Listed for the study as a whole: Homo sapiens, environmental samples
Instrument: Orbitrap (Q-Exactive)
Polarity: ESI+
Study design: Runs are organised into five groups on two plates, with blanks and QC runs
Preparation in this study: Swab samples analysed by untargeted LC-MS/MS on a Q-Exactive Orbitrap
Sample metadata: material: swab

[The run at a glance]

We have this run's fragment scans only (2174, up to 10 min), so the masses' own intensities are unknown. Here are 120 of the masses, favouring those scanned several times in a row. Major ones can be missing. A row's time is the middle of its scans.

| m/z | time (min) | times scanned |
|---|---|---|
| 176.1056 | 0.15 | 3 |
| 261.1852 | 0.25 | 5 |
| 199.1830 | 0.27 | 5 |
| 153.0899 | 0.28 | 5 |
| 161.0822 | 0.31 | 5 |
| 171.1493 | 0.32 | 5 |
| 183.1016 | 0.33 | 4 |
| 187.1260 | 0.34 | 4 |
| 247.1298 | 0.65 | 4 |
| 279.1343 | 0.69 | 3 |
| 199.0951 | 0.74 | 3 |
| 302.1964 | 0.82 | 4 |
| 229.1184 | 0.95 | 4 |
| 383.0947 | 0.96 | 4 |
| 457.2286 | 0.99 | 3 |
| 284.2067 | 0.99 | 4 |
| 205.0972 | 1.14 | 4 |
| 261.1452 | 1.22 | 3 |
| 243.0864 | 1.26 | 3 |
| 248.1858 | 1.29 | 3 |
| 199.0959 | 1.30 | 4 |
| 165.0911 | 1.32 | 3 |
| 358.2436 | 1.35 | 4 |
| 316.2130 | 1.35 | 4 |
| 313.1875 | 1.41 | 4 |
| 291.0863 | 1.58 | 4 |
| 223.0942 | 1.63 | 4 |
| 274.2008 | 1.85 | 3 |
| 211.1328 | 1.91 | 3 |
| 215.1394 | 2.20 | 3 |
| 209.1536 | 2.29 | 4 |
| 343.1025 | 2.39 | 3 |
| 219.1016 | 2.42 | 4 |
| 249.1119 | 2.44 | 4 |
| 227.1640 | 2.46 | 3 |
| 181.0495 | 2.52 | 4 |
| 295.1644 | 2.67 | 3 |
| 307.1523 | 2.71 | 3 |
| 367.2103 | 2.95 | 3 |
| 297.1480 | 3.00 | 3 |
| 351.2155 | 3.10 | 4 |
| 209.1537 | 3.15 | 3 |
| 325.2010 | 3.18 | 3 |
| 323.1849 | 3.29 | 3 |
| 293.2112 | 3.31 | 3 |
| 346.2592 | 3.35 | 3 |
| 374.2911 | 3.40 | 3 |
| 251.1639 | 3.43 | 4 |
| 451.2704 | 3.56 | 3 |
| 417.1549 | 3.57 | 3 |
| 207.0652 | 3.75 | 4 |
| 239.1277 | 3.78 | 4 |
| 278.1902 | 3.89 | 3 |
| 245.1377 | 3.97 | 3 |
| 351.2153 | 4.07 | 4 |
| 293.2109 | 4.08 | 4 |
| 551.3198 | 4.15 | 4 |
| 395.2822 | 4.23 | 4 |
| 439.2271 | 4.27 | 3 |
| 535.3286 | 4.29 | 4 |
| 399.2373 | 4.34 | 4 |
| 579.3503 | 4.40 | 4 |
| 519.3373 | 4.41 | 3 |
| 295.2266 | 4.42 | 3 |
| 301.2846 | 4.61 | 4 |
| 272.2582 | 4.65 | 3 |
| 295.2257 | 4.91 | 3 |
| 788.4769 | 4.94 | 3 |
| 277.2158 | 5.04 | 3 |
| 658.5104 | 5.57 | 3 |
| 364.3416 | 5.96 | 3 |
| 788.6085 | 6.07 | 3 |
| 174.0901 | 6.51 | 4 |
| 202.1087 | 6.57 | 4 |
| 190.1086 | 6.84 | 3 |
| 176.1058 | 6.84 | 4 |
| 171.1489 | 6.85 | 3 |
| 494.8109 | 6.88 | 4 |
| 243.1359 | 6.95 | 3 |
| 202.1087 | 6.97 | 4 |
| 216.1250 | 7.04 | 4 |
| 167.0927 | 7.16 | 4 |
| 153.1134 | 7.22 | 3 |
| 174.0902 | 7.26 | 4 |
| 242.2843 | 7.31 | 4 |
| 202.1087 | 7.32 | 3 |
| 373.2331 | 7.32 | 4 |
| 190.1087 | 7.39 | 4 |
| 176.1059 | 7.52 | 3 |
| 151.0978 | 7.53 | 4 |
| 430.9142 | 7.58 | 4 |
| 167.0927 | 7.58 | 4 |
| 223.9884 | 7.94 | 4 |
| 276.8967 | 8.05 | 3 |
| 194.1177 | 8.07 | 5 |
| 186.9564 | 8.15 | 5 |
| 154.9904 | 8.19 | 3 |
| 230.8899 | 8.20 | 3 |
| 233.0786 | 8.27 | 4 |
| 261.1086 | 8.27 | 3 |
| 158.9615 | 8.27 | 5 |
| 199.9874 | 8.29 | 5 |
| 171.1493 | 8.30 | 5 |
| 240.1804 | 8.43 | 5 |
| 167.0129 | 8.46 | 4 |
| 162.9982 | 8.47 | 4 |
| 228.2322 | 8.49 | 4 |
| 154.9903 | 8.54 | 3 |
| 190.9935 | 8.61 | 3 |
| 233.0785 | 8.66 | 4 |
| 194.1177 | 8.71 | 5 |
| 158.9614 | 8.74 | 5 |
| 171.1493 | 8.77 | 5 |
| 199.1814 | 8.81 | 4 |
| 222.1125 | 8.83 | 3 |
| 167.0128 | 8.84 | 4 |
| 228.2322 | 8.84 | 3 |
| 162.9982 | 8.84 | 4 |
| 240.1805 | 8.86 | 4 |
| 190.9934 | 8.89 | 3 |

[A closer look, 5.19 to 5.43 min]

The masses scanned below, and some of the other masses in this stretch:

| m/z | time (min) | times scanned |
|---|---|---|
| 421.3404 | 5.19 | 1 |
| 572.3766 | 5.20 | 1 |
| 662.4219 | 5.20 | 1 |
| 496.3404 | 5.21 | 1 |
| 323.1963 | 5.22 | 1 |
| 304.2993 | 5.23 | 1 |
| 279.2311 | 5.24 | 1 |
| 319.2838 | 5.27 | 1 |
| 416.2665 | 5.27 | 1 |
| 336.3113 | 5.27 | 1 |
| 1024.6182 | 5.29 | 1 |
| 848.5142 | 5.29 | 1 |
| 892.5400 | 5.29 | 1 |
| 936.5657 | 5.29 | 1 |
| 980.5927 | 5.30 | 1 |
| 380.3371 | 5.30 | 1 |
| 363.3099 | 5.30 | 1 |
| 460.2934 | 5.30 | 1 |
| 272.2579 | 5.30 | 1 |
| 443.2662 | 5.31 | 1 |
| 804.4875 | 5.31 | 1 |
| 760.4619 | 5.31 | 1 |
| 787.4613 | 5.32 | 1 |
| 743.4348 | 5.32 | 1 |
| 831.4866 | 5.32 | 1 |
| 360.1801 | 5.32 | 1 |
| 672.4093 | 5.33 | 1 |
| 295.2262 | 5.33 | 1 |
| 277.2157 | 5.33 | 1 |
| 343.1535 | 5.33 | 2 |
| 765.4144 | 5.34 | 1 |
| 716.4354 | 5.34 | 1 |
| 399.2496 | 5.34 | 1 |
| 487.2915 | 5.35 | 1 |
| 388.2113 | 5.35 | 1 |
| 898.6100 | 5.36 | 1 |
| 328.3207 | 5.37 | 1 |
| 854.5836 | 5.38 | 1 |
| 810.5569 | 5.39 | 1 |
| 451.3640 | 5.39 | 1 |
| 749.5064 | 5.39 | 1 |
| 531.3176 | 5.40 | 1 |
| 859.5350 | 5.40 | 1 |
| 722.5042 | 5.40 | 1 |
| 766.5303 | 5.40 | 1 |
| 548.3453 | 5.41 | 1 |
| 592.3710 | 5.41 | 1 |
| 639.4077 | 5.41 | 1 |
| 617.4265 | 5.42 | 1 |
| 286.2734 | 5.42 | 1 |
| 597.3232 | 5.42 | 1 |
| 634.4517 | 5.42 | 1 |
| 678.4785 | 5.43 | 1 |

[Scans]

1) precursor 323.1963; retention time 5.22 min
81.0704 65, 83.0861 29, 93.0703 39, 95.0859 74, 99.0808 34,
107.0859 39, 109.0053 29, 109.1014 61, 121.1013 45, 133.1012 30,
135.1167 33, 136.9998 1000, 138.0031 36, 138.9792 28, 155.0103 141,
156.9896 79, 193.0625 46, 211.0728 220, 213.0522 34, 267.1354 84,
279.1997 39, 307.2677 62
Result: Ion formula C17H27N2O4+; adduct and structure open. This scan alone may not settle the call. Some main peaks are unassigned, so the spectrum may be mixed.

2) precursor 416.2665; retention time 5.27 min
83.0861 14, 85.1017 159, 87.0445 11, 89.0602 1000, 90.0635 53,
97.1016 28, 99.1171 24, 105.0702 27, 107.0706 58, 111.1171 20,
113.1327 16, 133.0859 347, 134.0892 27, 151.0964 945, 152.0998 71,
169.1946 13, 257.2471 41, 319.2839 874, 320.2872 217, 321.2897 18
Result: Likely 2-[2-(2-dodecoxyethoxy)ethoxy]ethyl hydrogen sulfate, CCCCCCCCCCCCOCCOCCOCCOS(=O)(=O)O or a close isomer (C18H38O7S, [M+NH4]+). Likely class: Organic sulfuric acids and derivatives.
Annotated peaks:
319.2839 = C18H39O4+ (loss of H3NO3S)
257.2471 = C16H33O2+
151.0964 = C6H15O4+
133.0859 = C6H13O3+
107.0706 = C4H11O3+
89.0602 = C4H9O2+
85.1017 = C6H13+

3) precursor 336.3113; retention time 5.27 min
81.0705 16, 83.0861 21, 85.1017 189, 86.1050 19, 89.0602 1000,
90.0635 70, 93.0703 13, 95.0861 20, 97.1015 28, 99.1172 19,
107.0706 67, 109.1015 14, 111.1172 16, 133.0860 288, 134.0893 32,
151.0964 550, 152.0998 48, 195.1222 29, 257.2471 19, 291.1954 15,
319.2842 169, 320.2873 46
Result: Likely Triethylene Glycol Monododecyl Ether, CCCCCCCCCCCCOCCOCCOCCO or a close isomer (C18H38O4, [M+NH4]+). Likely class: Organooxygen compounds.
Annotated peaks:
319.2842 = C18H39O4+ (loss of NH3)
151.0964 = C6H15O4+
107.0706 = C4H11O3+
85.1017 = C6H13+

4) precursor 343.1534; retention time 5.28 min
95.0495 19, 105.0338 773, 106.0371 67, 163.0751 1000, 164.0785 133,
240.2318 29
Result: [M+H]+ of C20H22O5; best candidate, uncertain: Di(propylene glycol) dibenzoate, CC(COCC(C)OC(=O)c1ccccc1)OC(=O)c1ccccc1.
Ranked candidates for C20H22O5 [M+H]+:
Di(propylene glycol) dibenzoate, CC(COCC(C)OC(=O)c1ccccc1)OC(=O)c1ccccc1, p=61%
2-(2-benzoyloxypropoxy)propyl benzoate, CC(COC(=O)c1ccccc1)OCC(C)OC(=O)c1ccccc1, p=11%
3-(3-benzoyloxypropoxy)propyl benzoate, O=C(OCCCOCCCOC(=O)c1ccccc1)c1ccccc1, p=10%
2-(1-benzoyloxypropan-2-yloxy)propyl benzoate, CC(COC(=O)c1ccccc1)OC(C)COC(=O)c1ccccc1, p=9%
none of these, p=9%
Annotated peaks:
163.0751 = C10H11O2+
105.0338 = C7H5O+

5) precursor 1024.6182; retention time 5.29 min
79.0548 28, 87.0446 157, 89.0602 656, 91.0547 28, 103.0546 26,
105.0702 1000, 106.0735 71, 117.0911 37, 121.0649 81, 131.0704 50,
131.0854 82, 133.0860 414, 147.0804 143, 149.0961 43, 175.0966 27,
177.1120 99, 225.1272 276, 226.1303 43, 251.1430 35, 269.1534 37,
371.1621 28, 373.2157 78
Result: Low-mass fragments fit 133.0860 C6H13O3+, 131.0854 C10H11+, 121.0649 C8H9O+, 105.0702 C8H9+, 89.0602 C4H9O2+, 87.0446 C4H7O2+. Formula: undetermined. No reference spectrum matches.

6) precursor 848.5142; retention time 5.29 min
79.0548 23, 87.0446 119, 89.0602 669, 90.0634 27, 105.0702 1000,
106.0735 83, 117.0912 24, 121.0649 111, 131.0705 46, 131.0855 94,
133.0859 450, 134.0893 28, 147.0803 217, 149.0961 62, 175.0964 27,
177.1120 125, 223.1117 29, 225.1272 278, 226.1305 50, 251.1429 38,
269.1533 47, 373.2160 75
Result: Best ion formula, uncertain: C46H74NO13+.
Annotated peaks:
373.2160 = C26H29O2+
269.1533 = C18H21O2+
225.1272 = C16H17O+
149.0961 = C10H13O+
147.0803 = C10H11O+
131.0855 = C10H11+
131.0705 = C6H11O3+
121.0649 = C8H9O+
105.0702 = C8H9+
87.0446 = C4H7O2+

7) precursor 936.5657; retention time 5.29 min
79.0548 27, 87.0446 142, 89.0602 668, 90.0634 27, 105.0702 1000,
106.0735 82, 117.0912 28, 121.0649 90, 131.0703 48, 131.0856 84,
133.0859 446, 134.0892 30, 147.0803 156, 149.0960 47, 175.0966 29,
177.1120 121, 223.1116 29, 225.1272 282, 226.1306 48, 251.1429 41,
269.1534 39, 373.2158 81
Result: Best ion formula, uncertain: C45H87KNO16+. This ion alone may not settle the call.
Annotated peaks:
251.1429 = C18H19O+
225.1272 = C16H17O+
177.1120 = C8H17O4+
149.0960 = C10H13O+
147.0803 = C10H11O+
133.0859 = C6H13O3+
131.0856 = C10H11+
131.0703 = C6H11O3+
121.0649 = C8H9O+
105.0702 = C8H9+
89.0602 = C4H9O2+
87.0446 = C4H7O2+

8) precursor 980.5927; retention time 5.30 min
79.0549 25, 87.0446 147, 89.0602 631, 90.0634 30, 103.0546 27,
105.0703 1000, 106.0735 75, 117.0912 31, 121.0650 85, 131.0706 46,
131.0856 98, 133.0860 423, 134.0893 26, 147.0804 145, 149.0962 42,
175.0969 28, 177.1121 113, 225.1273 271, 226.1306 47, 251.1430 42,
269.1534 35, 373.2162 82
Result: Best ion formula, uncertain: C47H91KNO17+. This ion alone may not settle the call.
Annotated peaks:
373.2162 = C26H29O2+
251.1430 = C18H19O+
225.1273 = C16H17O+
177.1121 = C8H17O4+
149.0962 = C10H13O+
147.0804 = C10H11O+
133.0860 = C6H13O3+
131.0856 = C10H11+
131.0706 = C6H11O3+
121.0650 = C8H9O+
105.0703 = C8H9+
89.0602 = C4H9O2+
87.0446 = C4H7O2+

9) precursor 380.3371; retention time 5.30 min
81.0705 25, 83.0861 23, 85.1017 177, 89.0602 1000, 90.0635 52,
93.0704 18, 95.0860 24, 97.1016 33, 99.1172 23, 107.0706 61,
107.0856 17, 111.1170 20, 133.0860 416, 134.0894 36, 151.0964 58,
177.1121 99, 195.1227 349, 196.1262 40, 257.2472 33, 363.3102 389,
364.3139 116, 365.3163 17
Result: Likely 3,6,9,12-Tetraoxatetracosan-1-ol, CCCCCCCCCCCCOCCOCCOCCOCCO or a close isomer (C20H42O5, [M+NH4]+).
Annotated peaks:
363.3102 = C20H43O5+ (loss of NH3)
195.1227 = C8H19O5+
151.0964 = C6H15O4+
107.0706 = C4H11O3+
85.1017 = C6H13+

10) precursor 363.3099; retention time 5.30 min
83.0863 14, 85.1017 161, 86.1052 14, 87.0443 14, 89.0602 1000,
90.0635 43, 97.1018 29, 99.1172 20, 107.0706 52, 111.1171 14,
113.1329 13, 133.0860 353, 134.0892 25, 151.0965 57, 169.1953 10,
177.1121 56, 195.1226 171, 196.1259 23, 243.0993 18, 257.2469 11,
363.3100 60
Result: Elutes with scan 9, and the two masses fit one molecule, C20H42O5, as [M+NH4]+ there and [M+H]+ here. Tentatively 3,6,9,12-Tetraoxatetracosan-1-ol, CCCCCCCCCCCCOCCOCCOCCOCCO or a related isomer (C20H42O5, [M+H]+). Likely class: Organooxygen compounds.
Ranked candidates for C20H42O5 [M+H]+:
3,6,9,12-Tetraoxatetracosan-1-ol, CCCCCCCCCCCCOCCOCCOCCOCCO, p=30%
2-[2-[2-[2-(3-methylundecoxy)ethoxy]ethoxy]ethoxy]ethanol, CCCCCCCCC(C)CCOCCOCCOCCOCCO, p=3%
none of these, p=67%
Annotated peaks:
363.3100 = precursor
195.1226 = C8H19O5+
151.0965 = C6H15O4+
107.0706 = C4H11O3+
85.1017 = C6H13+

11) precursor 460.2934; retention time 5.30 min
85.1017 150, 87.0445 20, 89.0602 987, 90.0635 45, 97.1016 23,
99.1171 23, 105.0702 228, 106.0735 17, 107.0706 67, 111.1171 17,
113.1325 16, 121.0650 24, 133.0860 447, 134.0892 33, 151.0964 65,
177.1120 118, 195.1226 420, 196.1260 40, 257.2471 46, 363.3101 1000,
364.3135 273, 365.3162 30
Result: Likely CCCCCCCCCCCCOCCOCCOCCOCCOS(=O)(=O)O or a close isomer (C20H42O8S, [M+NH4]+). Likely class: Organic sulfuric acids and derivatives.
Annotated peaks:
363.3101 = C20H43O5+ (loss of H3NO3S)
257.2471 = C16H33O2+
195.1226 = C8H19O5+
177.1120 = C8H17O4+
151.0964 = C6H15O4+
133.0860 = C6H13O3+
107.0706 = C4H11O3+
105.0702 = C8H9+
89.0602 = C4H9O2+
85.1017 = C6H13+

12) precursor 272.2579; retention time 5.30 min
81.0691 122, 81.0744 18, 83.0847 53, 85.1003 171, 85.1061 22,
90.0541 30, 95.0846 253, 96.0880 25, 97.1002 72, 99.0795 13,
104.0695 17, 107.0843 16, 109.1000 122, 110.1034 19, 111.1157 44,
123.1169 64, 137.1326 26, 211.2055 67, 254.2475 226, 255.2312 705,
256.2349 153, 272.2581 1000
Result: Best ion formula, uncertain: C16H34NO2+. This scan alone may not settle the call.
Annotated peaks:
272.2581 = precursor
255.2312 = C16H31O2+ (loss of NH3)
254.2475 = C16H32NO+ (loss of H2O)
211.2055 = C14H27O+ (loss of C2H7NO)
123.1169 = C9H15+
95.0846 = C7H11+
90.0541 = C3H8NO2+
85.1003 = C6H13+
83.0847 = C6H11+
81.0691 = C6H9+

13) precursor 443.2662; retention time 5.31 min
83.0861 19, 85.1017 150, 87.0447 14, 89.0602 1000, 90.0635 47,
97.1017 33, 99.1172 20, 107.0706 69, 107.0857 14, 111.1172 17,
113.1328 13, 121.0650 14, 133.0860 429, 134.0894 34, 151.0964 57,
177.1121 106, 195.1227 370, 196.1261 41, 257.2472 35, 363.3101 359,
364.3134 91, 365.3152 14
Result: Appears at about the same time as scan 11, and the two masses fit one molecule, C20H42O8S, as [M+NH4]+ there and [M+H]+ here. Likely CCCCCCCCCCCCOCCOCCOCCOCCOS(=O)(=O)O or a close isomer (C20H42O8S, [M+H]+). Likely class: Organic sulfuric acids and derivatives.
Annotated peaks:
363.3101 = C20H43O5+ (loss of SO3)
195.1227 = C8H19O5+
177.1121 = C8H17O4+
151.0964 = C6H15O4+
133.0860 = C6H13O3+
107.0706 = C4H11O3+
89.0602 = C4H9O2+
85.1017 = C6H13+

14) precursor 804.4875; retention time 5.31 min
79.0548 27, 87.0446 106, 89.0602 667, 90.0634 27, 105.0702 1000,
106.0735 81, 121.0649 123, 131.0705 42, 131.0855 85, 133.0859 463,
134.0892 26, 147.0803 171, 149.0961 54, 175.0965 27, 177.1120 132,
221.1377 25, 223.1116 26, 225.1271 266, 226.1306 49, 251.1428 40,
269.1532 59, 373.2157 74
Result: Likely formula C44H66O12 ([M+NH4]+, ion C44H70NO12+).
Annotated peaks:
373.2157 = C26H29O2+
269.1532 = C18H21O2+
225.1271 = C16H17O+
149.0961 = C10H13O+
147.0803 = C10H11O+
131.0855 = C10H11+
131.0705 = C6H11O3+
121.0649 = C8H9O+
105.0702 = C8H9+
87.0446 = C4H7O2+

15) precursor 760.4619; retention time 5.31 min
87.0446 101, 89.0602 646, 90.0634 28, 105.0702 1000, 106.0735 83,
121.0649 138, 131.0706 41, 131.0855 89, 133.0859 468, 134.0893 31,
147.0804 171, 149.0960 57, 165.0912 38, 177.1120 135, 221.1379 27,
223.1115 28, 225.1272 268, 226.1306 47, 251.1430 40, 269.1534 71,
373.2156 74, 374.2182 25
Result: Low-mass fragments fit 149.0960 C10H13O+, 133.0859 C6H13O3+, 131.0855 C10H11+, 121.0649 C8H9O+, 105.0702 C8H9+, 89.0602 C4H9O2+, 87.0446 C4H7O2+. Formula: undetermined. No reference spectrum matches.

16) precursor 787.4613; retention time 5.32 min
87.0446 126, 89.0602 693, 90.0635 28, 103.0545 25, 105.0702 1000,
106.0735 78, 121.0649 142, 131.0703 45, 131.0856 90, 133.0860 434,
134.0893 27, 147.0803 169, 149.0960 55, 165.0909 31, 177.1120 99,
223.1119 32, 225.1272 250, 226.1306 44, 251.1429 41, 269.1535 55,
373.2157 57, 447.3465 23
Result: Appears at about the same time as scan 14, and the two masses fit one molecule, C44H66O12, as [M+NH4]+ there and [M+H]+ here. Going by this scan only: Likely formula C39H72O13 ([M+K]+, ion C39H72KO13+). This ion alone may not settle the call.
Annotated peaks:
269.1535 = C18H21O2+
251.1429 = C18H19O+
225.1272 = C16H17O+
177.1120 = C8H17O4+
149.0960 = C10H13O+
147.0803 = C10H11O+
133.0860 = C6H13O3+
131.0856 = C10H11+
131.0703 = C6H11O3+
121.0649 = C8H9O+
105.0702 = C8H9+
89.0602 = C4H9O2+
87.0446 = C4H7O2+

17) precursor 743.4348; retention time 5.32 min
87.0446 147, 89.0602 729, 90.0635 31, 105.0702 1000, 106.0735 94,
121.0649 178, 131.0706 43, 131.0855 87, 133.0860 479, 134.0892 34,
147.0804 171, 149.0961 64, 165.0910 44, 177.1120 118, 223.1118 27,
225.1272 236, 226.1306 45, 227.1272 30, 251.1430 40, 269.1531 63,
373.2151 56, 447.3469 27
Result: Tentative formulas, best first: C42H63O11+ 0.52. Top candidate: [M+H]+ of C42H62O11. If C42H63O11+: fragments: 373.2151 C26H29O2+, 269.1531 C18H21O2+, 225.1272 C16H17O+, 165.0910 C10H13O2+, 149.0961 C10H13O+, 147.0804 C10H11O+, 131.0855 C10H11+, 131.0706 C6H11O3+, 121.0649 C8H9O+, 105.0702 C8H9+, 87.0446 C4H7O2+. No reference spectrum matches.

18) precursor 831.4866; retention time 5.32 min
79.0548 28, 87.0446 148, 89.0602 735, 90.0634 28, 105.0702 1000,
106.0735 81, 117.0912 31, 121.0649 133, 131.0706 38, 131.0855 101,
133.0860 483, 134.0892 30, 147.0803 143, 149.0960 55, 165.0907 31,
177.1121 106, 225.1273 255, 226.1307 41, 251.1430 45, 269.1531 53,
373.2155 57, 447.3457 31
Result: Best ion formula, uncertain: C41H76KO14+. This ion alone may not settle the call.
Annotated peaks:
269.1531 = C18H21O2+
251.1430 = C18H19O+
225.1273 = C16H17O+
177.1121 = C8H17O4+
149.0960 = C10H13O+
147.0803 = C10H11O+
133.0860 = C6H13O3+
131.0855 = C10H11+
121.0649 = C8H9O+
105.0702 = C8H9+
89.0602 = C4H9O2+
87.0446 = C4H7O2+

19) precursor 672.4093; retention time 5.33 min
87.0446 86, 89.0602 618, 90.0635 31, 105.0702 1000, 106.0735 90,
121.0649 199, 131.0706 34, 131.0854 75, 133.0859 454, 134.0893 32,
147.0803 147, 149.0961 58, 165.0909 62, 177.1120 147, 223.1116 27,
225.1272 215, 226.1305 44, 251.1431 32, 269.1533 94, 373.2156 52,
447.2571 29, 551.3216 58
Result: Low-mass fragments fit 149.0961 C10H13O+, 133.0859 C6H13O3+, 131.0854 C10H11+, 121.0649 C8H9O+, 105.0702 C8H9+, 89.0602 C4H9O2+, 87.0446 C4H7O2+. Formula: undetermined. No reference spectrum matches.

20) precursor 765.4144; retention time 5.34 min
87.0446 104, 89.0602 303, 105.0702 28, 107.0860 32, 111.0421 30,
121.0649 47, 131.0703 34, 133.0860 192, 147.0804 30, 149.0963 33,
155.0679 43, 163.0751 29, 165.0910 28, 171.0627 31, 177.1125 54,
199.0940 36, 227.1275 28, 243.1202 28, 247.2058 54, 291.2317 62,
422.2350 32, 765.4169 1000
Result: Low-mass fragments fit 149.0963 C10H13O+, 133.0860 C6H13O3+, 131.0703 C6H11O3+, 121.0649 C8H9O+, 107.0860 C8H11+, 105.0702 C8H9+, 89.0602 C4H9O2+, 87.0446 C4H7O2+. Formula: undetermined. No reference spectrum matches.

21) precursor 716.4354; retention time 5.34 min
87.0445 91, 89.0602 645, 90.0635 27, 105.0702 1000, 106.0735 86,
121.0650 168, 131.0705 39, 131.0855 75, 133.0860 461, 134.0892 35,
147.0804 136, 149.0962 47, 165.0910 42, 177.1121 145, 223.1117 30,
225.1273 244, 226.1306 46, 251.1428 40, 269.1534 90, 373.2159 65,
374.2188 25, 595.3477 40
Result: Best ion formula, uncertain: C40H62NO10+.
Annotated peaks:
595.3477 = C32H51O10+
373.2159 = C26H29O2+
269.1534 = C18H21O2+
225.1273 = C16H17O+
165.0910 = C10H13O2+
149.0962 = C10H13O+
147.0804 = C10H11O+
131.0855 = C10H11+
121.0650 = C8H9O+
105.0702 = C8H9+
87.0445 = C4H7O2+

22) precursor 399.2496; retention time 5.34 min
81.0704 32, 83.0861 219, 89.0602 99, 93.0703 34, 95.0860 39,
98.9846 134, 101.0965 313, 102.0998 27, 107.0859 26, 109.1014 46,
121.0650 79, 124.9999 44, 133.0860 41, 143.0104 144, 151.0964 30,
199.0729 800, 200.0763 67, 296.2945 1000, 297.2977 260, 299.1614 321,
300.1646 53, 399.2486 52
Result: [M+H]+ of C18H39O7P, probably Tri(butoxyethyl)phosphate, CCCCOCCOP(=O)(OCCOCCCC)OCCOCCCC. Likely class: Organic phosphoric acids and derivatives.
Ranked candidates for C18H39O7P [M+H]+:
Tri(butoxyethyl)phosphate, CCCCOCCOP(=O)(OCCOCCCC)OCCOCCCC, p=90%
none of these, p=10%
Annotated peaks:
399.2486 = precursor
299.1614 = C12H28O6P+ from *OP(=O)(OCCOCCCC)OCCOCCCC
199.0729 = C6H16O5P+
143.0104 = C2H8O5P+
133.0860 = C6H13O3+
124.9999 = C2H6O4P+
121.0650 = C8H9O+
109.1014 = C8H13+
101.0965 = C6H13O+ from *CCOCCCC
98.9846 = H4O4P+
89.0602 = C4H9O2+
83.0861 = C6H11+

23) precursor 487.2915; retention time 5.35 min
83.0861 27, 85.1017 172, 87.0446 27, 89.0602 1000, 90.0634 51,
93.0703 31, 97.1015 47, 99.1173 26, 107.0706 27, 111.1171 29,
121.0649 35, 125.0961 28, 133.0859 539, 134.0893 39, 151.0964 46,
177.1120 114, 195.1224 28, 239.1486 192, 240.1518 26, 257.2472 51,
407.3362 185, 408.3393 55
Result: Tentatively C12-alkyl-5-ethoxy-sulfate, CCCCCCCCCCCCOCCOCCOCCOCCOCCOS(=O)(=O)O or a related isomer (C22H46O9S, [M+H]+). Likely class: Organic sulfuric acids and derivatives.
Annotated peaks:
407.3362 = C22H47O6+ (loss of SO3)
257.2472 = C16H33O2+
239.1486 = C10H23O6+
177.1120 = C8H17O4+
151.0964 = C6H15O4+
133.0859 = C6H13O3+
97.1015 = C7H13+
89.0602 = C4H9O2+
85.1017 = C6H13+

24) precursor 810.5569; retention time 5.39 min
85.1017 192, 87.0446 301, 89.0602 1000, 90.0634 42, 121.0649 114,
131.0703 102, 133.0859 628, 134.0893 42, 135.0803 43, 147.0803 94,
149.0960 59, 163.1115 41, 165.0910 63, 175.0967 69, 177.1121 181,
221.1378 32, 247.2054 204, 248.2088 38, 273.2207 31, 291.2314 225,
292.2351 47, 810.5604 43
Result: Tentatively CCCCCCCCCc1ccc(OCCOCCOCCOCCOCCOCCOCCOCCOCCOCCOCCOCCOCCO)cc1 or a related isomer (C41H76O14, [M+NH4]+). Likely class: Phenol ethers.
Ranked candidates for C41H76O14 [M+NH4]+:
CCCCCCCCCc1ccc(OCCOCCOCCOCCOCCOCCOCCOCCOCCOCCOCCOCCOCCO)cc1, p=23%
CCCCCCC(C)(C)c1ccc(OCCOCCOCCOCCOCCOCCOCCOCCOCCOCCOCCOCCOCCO)cc1, p=5%
CCC(C)CCC(CC)c1ccc(OCCOCCOCCOCCOCCOCCOCCOCCOCCOCCOCCOCCOCCO)cc1, p=5%
CCCCCC(C)(CC)c1ccc(OCCOCCOCCOCCOCCOCCOCCOCCOCCOCCOCCOCCOCCO)cc1, p=3%
none of these, p=64%
Annotated peaks:
810.5604 = precursor
291.2314 = C19H31O2+
247.2054 = C17H27O+
177.1121 = C8H17O4+
175.0967 = C8H15O4+
165.0910 = C10H13O2+
163.1115 = C11H15O+
149.0960 = C10H13O+
147.0803 = C10H11O+
135.0803 = C9H11O+
133.0859 = C6H13O3+
131.0703 = C6H11O3+
121.0649 = C8H9O+
89.0602 = C4H9O2+
87.0446 = C4H7O2+
85.1017 = C6H13+

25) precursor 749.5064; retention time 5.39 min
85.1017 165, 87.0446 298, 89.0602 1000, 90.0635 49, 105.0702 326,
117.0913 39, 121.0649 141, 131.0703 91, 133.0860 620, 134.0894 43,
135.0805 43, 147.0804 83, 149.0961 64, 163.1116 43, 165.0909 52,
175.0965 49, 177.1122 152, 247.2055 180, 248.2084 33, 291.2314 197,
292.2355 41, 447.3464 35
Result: Tentatively CCCCCCCCCc1ccc(OCCOCCOCCOCCOCCOCCOCCOCCOCCOCCOCCOCCO)cc1 or a related isomer (C39H72O13, [M+H]+).
Ranked candidates for C39H72O13 [M+H]+:
CCCCCCCCCc1ccc(OCCOCCOCCOCCOCCOCCOCCOCCOCCOCCOCCOCCO)cc1, p=38%
none of these, p=62%
Annotated peaks:
291.2314 = C19H31O2+
247.2055 = C17H27O+
177.1122 = C8H17O4+
175.0965 = C8H15O4+
165.0909 = C10H13O2+
163.1116 = C11H15O+
149.0961 = C10H13O+
147.0804 = C10H11O+
135.0805 = C9H11O+
133.0860 = C6H13O3+
131.0703 = C6H11O3+
121.0649 = C8H9O+
105.0702 = C8H9+
89.0602 = C4H9O2+
87.0446 = C4H7O2+
85.1017 = C6H13+

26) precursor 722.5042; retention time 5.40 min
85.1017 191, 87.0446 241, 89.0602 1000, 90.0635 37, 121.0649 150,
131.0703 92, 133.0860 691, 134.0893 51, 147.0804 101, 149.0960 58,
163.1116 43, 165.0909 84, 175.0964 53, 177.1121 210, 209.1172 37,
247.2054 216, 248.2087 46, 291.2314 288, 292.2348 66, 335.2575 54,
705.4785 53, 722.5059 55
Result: Tentatively CCCCCCCCCc1ccc(OCCOCCOCCOCCOCCOCCOCCOCCOCCOCCOCCO)cc1 or a related isomer (C37H68O12, [M+NH4]+). Likely class: Phenol ethers.
Ranked candidates for C37H68O12 [M+NH4]+:
CCCCCCCCCc1ccc(OCCOCCOCCOCCOCCOCCOCCOCCOCCOCCOCCO)cc1, p=37%
CCCCCCC(C)(C)c1ccc(OCCOCCOCCOCCOCCOCCOCCOCCOCCOCCOCCO)cc1, p=11%
CCC(C)CCC(CC)c1ccc(OCCOCCOCCOCCOCCOCCOCCOCCOCCOCCOCCO)cc1, p=6%
none of these, p=46%
Annotated peaks:
722.5059 = precursor
705.4785 = C37H69O12+ (loss of NH3)
335.2575 = C21H35O3+
291.2314 = C19H31O2+
247.2054 = C17H27O+
177.1121 = C8H17O4+
175.0964 = C8H15O4+
165.0909 = C10H13O2+
163.1116 = C11H15O+
149.0960 = C10H13O+
147.0804 = C10H11O+
133.0860 = C6H13O3+
131.0703 = C6H11O3+
121.0649 = C8H9O+
89.0602 = C4H9O2+
87.0446 = C4H7O2+
85.1017 = C6H13+

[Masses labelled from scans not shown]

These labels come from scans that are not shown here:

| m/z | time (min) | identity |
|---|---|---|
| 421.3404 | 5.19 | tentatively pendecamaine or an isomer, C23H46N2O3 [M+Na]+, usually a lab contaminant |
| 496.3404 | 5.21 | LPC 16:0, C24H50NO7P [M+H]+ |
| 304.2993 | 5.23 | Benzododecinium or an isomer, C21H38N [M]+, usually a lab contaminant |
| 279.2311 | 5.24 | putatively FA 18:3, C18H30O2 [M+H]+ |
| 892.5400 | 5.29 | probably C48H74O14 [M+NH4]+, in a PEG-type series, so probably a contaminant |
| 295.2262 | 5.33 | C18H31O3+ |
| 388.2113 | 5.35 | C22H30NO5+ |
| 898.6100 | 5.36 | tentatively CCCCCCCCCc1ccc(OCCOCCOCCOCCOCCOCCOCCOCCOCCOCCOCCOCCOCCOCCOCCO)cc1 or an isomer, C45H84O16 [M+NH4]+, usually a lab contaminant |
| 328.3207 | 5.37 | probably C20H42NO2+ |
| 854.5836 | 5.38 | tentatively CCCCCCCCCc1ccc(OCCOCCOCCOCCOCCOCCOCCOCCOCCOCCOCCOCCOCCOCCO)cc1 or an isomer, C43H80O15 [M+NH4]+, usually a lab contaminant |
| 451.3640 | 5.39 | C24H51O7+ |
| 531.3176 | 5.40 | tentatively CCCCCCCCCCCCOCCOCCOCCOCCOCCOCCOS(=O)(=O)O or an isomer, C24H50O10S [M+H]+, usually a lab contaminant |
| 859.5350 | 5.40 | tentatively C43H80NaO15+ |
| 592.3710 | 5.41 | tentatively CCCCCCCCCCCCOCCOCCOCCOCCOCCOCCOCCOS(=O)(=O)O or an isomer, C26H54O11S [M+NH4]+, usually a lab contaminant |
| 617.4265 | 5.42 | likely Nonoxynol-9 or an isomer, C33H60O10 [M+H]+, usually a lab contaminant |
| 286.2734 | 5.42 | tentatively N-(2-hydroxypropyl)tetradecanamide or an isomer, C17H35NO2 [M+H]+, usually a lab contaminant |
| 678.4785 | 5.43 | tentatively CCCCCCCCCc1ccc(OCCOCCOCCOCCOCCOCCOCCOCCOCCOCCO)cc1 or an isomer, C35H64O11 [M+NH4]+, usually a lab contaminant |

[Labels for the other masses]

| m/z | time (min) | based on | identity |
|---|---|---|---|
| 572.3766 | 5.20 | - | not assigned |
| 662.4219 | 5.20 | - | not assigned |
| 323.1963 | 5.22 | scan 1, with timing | probably C17H27N2O4+ (the spectrum may be mixed), though it may just be [M+2Na-H]+ of the molecule that gives 279.2311 (putatively FA 18:3) |
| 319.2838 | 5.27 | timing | probably [M+H]+ of the molecule that gives 336.3113 (likely Triethylene Glycol Monododecyl Ether or an isomer), usually a lab contaminant |
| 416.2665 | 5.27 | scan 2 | likely 2-[2-(2-dodecoxyethoxy)ethoxy]ethyl hydrogen sulfate or an isomer, C18H38O7S [M+NH4]+, usually a lab contaminant |
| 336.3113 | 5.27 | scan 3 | likely Triethylene Glycol Monododecyl Ether or an isomer, C18H38O4 [M+NH4]+, usually a lab contaminant |
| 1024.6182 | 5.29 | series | likely an ethoxylated polymer, in a series 44.026 Da apart in neutral mass |
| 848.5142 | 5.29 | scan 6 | tentatively C46H74NO13+, in a PEG-type series, so probably a contaminant |
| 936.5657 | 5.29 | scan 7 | tentatively C45H87KNO16+, in a PEG-type series, so probably a contaminant |
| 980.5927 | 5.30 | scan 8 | tentatively C47H91KNO17+, in a PEG-type series, so probably a contaminant |
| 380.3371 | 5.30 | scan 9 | likely 3,6,9,12-Tetraoxatetracosan-1-ol or an isomer, C20H42O5 [M+NH4]+, usually a lab contaminant |
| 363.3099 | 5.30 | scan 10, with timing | probably [M+H]+ of the molecule that gives 380.3371 (likely 3,6,9,12-Tetraoxatetracosan-1-ol or an isomer), usually a lab contaminant |
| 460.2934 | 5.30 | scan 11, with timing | probably [M+NH4]+ of the molecule that gives 443.2662 (likely CCCCCCCCCCCCOCCOCCOCCOCCOS(=O)(=O)O or an isomer), usually a lab contaminant |
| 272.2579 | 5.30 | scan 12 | tentatively C16H34NO2+ |
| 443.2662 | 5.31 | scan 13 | likely CCCCCCCCCCCCOCCOCCOCCOCCOS(=O)(=O)O or an isomer, C20H42O8S [M+H]+, usually a lab contaminant |
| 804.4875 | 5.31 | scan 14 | probably C44H66O12 [M+NH4]+, in a PEG-type series, so probably a contaminant |
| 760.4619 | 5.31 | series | likely an ethoxylated polymer, in a series 44.026 Da apart in neutral mass |
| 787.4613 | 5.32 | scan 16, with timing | probably [M+K]+ of the molecule that gives 749.5064 (C39H72O13), usually a lab contaminant |
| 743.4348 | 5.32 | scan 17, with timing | probably [M+K]+ of the molecule that gives 722.5042 (C37H68O12), usually a lab contaminant |
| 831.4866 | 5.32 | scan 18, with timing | probably [M+K]+ of the molecule that gives 810.5569 (C41H76O14), usually a lab contaminant |
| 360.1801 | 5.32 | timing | probably [M+NH4]+ of the molecule that gives 343.1535 (tentatively Di(propylene glycol) dibenzoate), usually a lab contaminant |
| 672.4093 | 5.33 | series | likely an ethoxylated polymer, in a series 44.026 Da apart in neutral mass |
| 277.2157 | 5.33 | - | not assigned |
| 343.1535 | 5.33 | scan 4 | tentatively Di(propylene glycol) dibenzoate, C20H22O5 [M+H]+, usually a lab contaminant |
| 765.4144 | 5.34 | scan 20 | not assigned |
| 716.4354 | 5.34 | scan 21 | tentatively C40H62NO10+, in a PEG-type series, so probably a contaminant |
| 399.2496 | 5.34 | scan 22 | likely Tri(butoxyethyl)phosphate, C18H39O7P [M+H]+, usually a lab contaminant |
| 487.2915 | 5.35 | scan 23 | tentatively C12-alkyl-5-ethoxy-sulfate or an isomer, C22H46O9S [M+H]+, usually a lab contaminant |
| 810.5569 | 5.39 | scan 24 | tentatively CCCCCCCCCc1ccc(OCCOCCOCCOCCOCCOCCOCCOCCOCCOCCOCCOCCOCCO)cc1 or an isomer, C41H76O14 [M+NH4]+, usually a lab contaminant |
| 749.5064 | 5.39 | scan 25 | tentatively CCCCCCCCCc1ccc(OCCOCCOCCOCCOCCOCCOCCOCCOCCOCCOCCOCCO)cc1 or an isomer, C39H72O13 [M+H]+, usually a lab contaminant |
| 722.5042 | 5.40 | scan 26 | tentatively CCCCCCCCCc1ccc(OCCOCCOCCOCCOCCOCCOCCOCCOCCOCCOCCO)cc1 or an isomer, C37H68O12 [M+NH4]+, usually a lab contaminant |
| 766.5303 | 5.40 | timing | probably [M+NH4]+ of the molecule that gives 749.5064 (C39H72O13), usually a lab contaminant |
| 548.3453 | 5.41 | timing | probably [M+NH4]+ of the molecule that gives 531.3176 (tentatively CCCCCCCCCCCCOCCOCCOCCOCCOCCOCCOS(=O)(=O)O or an isomer), usually a lab contaminant |
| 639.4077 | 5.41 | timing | probably [M+Na]+ of the molecule that gives 617.4265 (likely Nonoxynol-9 or an isomer), usually a lab contaminant |
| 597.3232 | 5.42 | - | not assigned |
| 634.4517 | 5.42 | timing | probably [M+NH4]+ of the molecule that gives 617.4265 (likely Nonoxynol-9 or an isomer), usually a lab contaminant |

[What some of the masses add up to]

- At 5.27 min, 2 masses probably come from one molecule, likely Triethylene Glycol Monododecyl Ether or an isomer (C18H38O4), usually a lab contaminant: 336.3113 [M+NH4]+ and 319.2838 [M+H]+.
- At 5.30 min, 2 masses probably come from one molecule, likely 3,6,9,12-Tetraoxatetracosan-1-ol or an isomer (C20H42O5), usually a lab contaminant: 380.3371 [M+NH4]+ and 363.3099 [M+H]+.
- At 5.31 min, 2 masses probably come from one molecule, likely CCCCCCCCCCCCOCCOCCOCCOCCOS(=O)(=O)O or an isomer (C20H42O8S), usually a lab contaminant: 443.2662 [M+H]+ and 460.2934 [M+NH4]+.
- At 5.33 min, 2 masses probably come from one molecule, tentatively Di(propylene glycol) dibenzoate (C20H22O5), usually a lab contaminant: 343.1535 [M+H]+ and 360.1801 [M+NH4]+.
- At 5.39 min, 2 masses probably come from one molecule, tentatively CCCCCCCCCc1ccc(OCCOCCOCCOCCOCCOCCOCCOCCOCCOCCOCCOCCOCCO)cc1 or an isomer (C41H76O14), usually a lab contaminant: 810.5569 [M+NH4]+ and 831.4866 [M+K]+.
- At 5.39 min, 3 masses probably come from one molecule, tentatively CCCCCCCCCc1ccc(OCCOCCOCCOCCOCCOCCOCCOCCOCCOCCOCCOCCO)cc1 or an isomer (C39H72O13), usually a lab contaminant: 749.5064 [M+H]+, 766.5303 [M+NH4]+ and 787.4613 [M+K]+.
- At 5.40 min, 2 masses probably come from one molecule, tentatively CCCCCCCCCCCCOCCOCCOCCOCCOCCOCCOS(=O)(=O)O or an isomer (C24H50O10S), usually a lab contaminant: 531.3176 [M+H]+ and 548.3453 [M+NH4]+.
- At 5.40 min, 2 masses probably come from one molecule, tentatively CCCCCCCCCc1ccc(OCCOCCOCCOCCOCCOCCOCCOCCOCCOCCOCCO)cc1 or an isomer (C37H68O12), usually a lab contaminant: 722.5042 [M+NH4]+ and 743.4348 [M+K]+.
- At 5.42 min, 3 masses probably come from one molecule, likely Nonoxynol-9 or an isomer (C33H60O10), usually a lab contaminant: 617.4265 [M+H]+, 639.4077 [M+Na]+ and 634.4517 [M+NH4]+.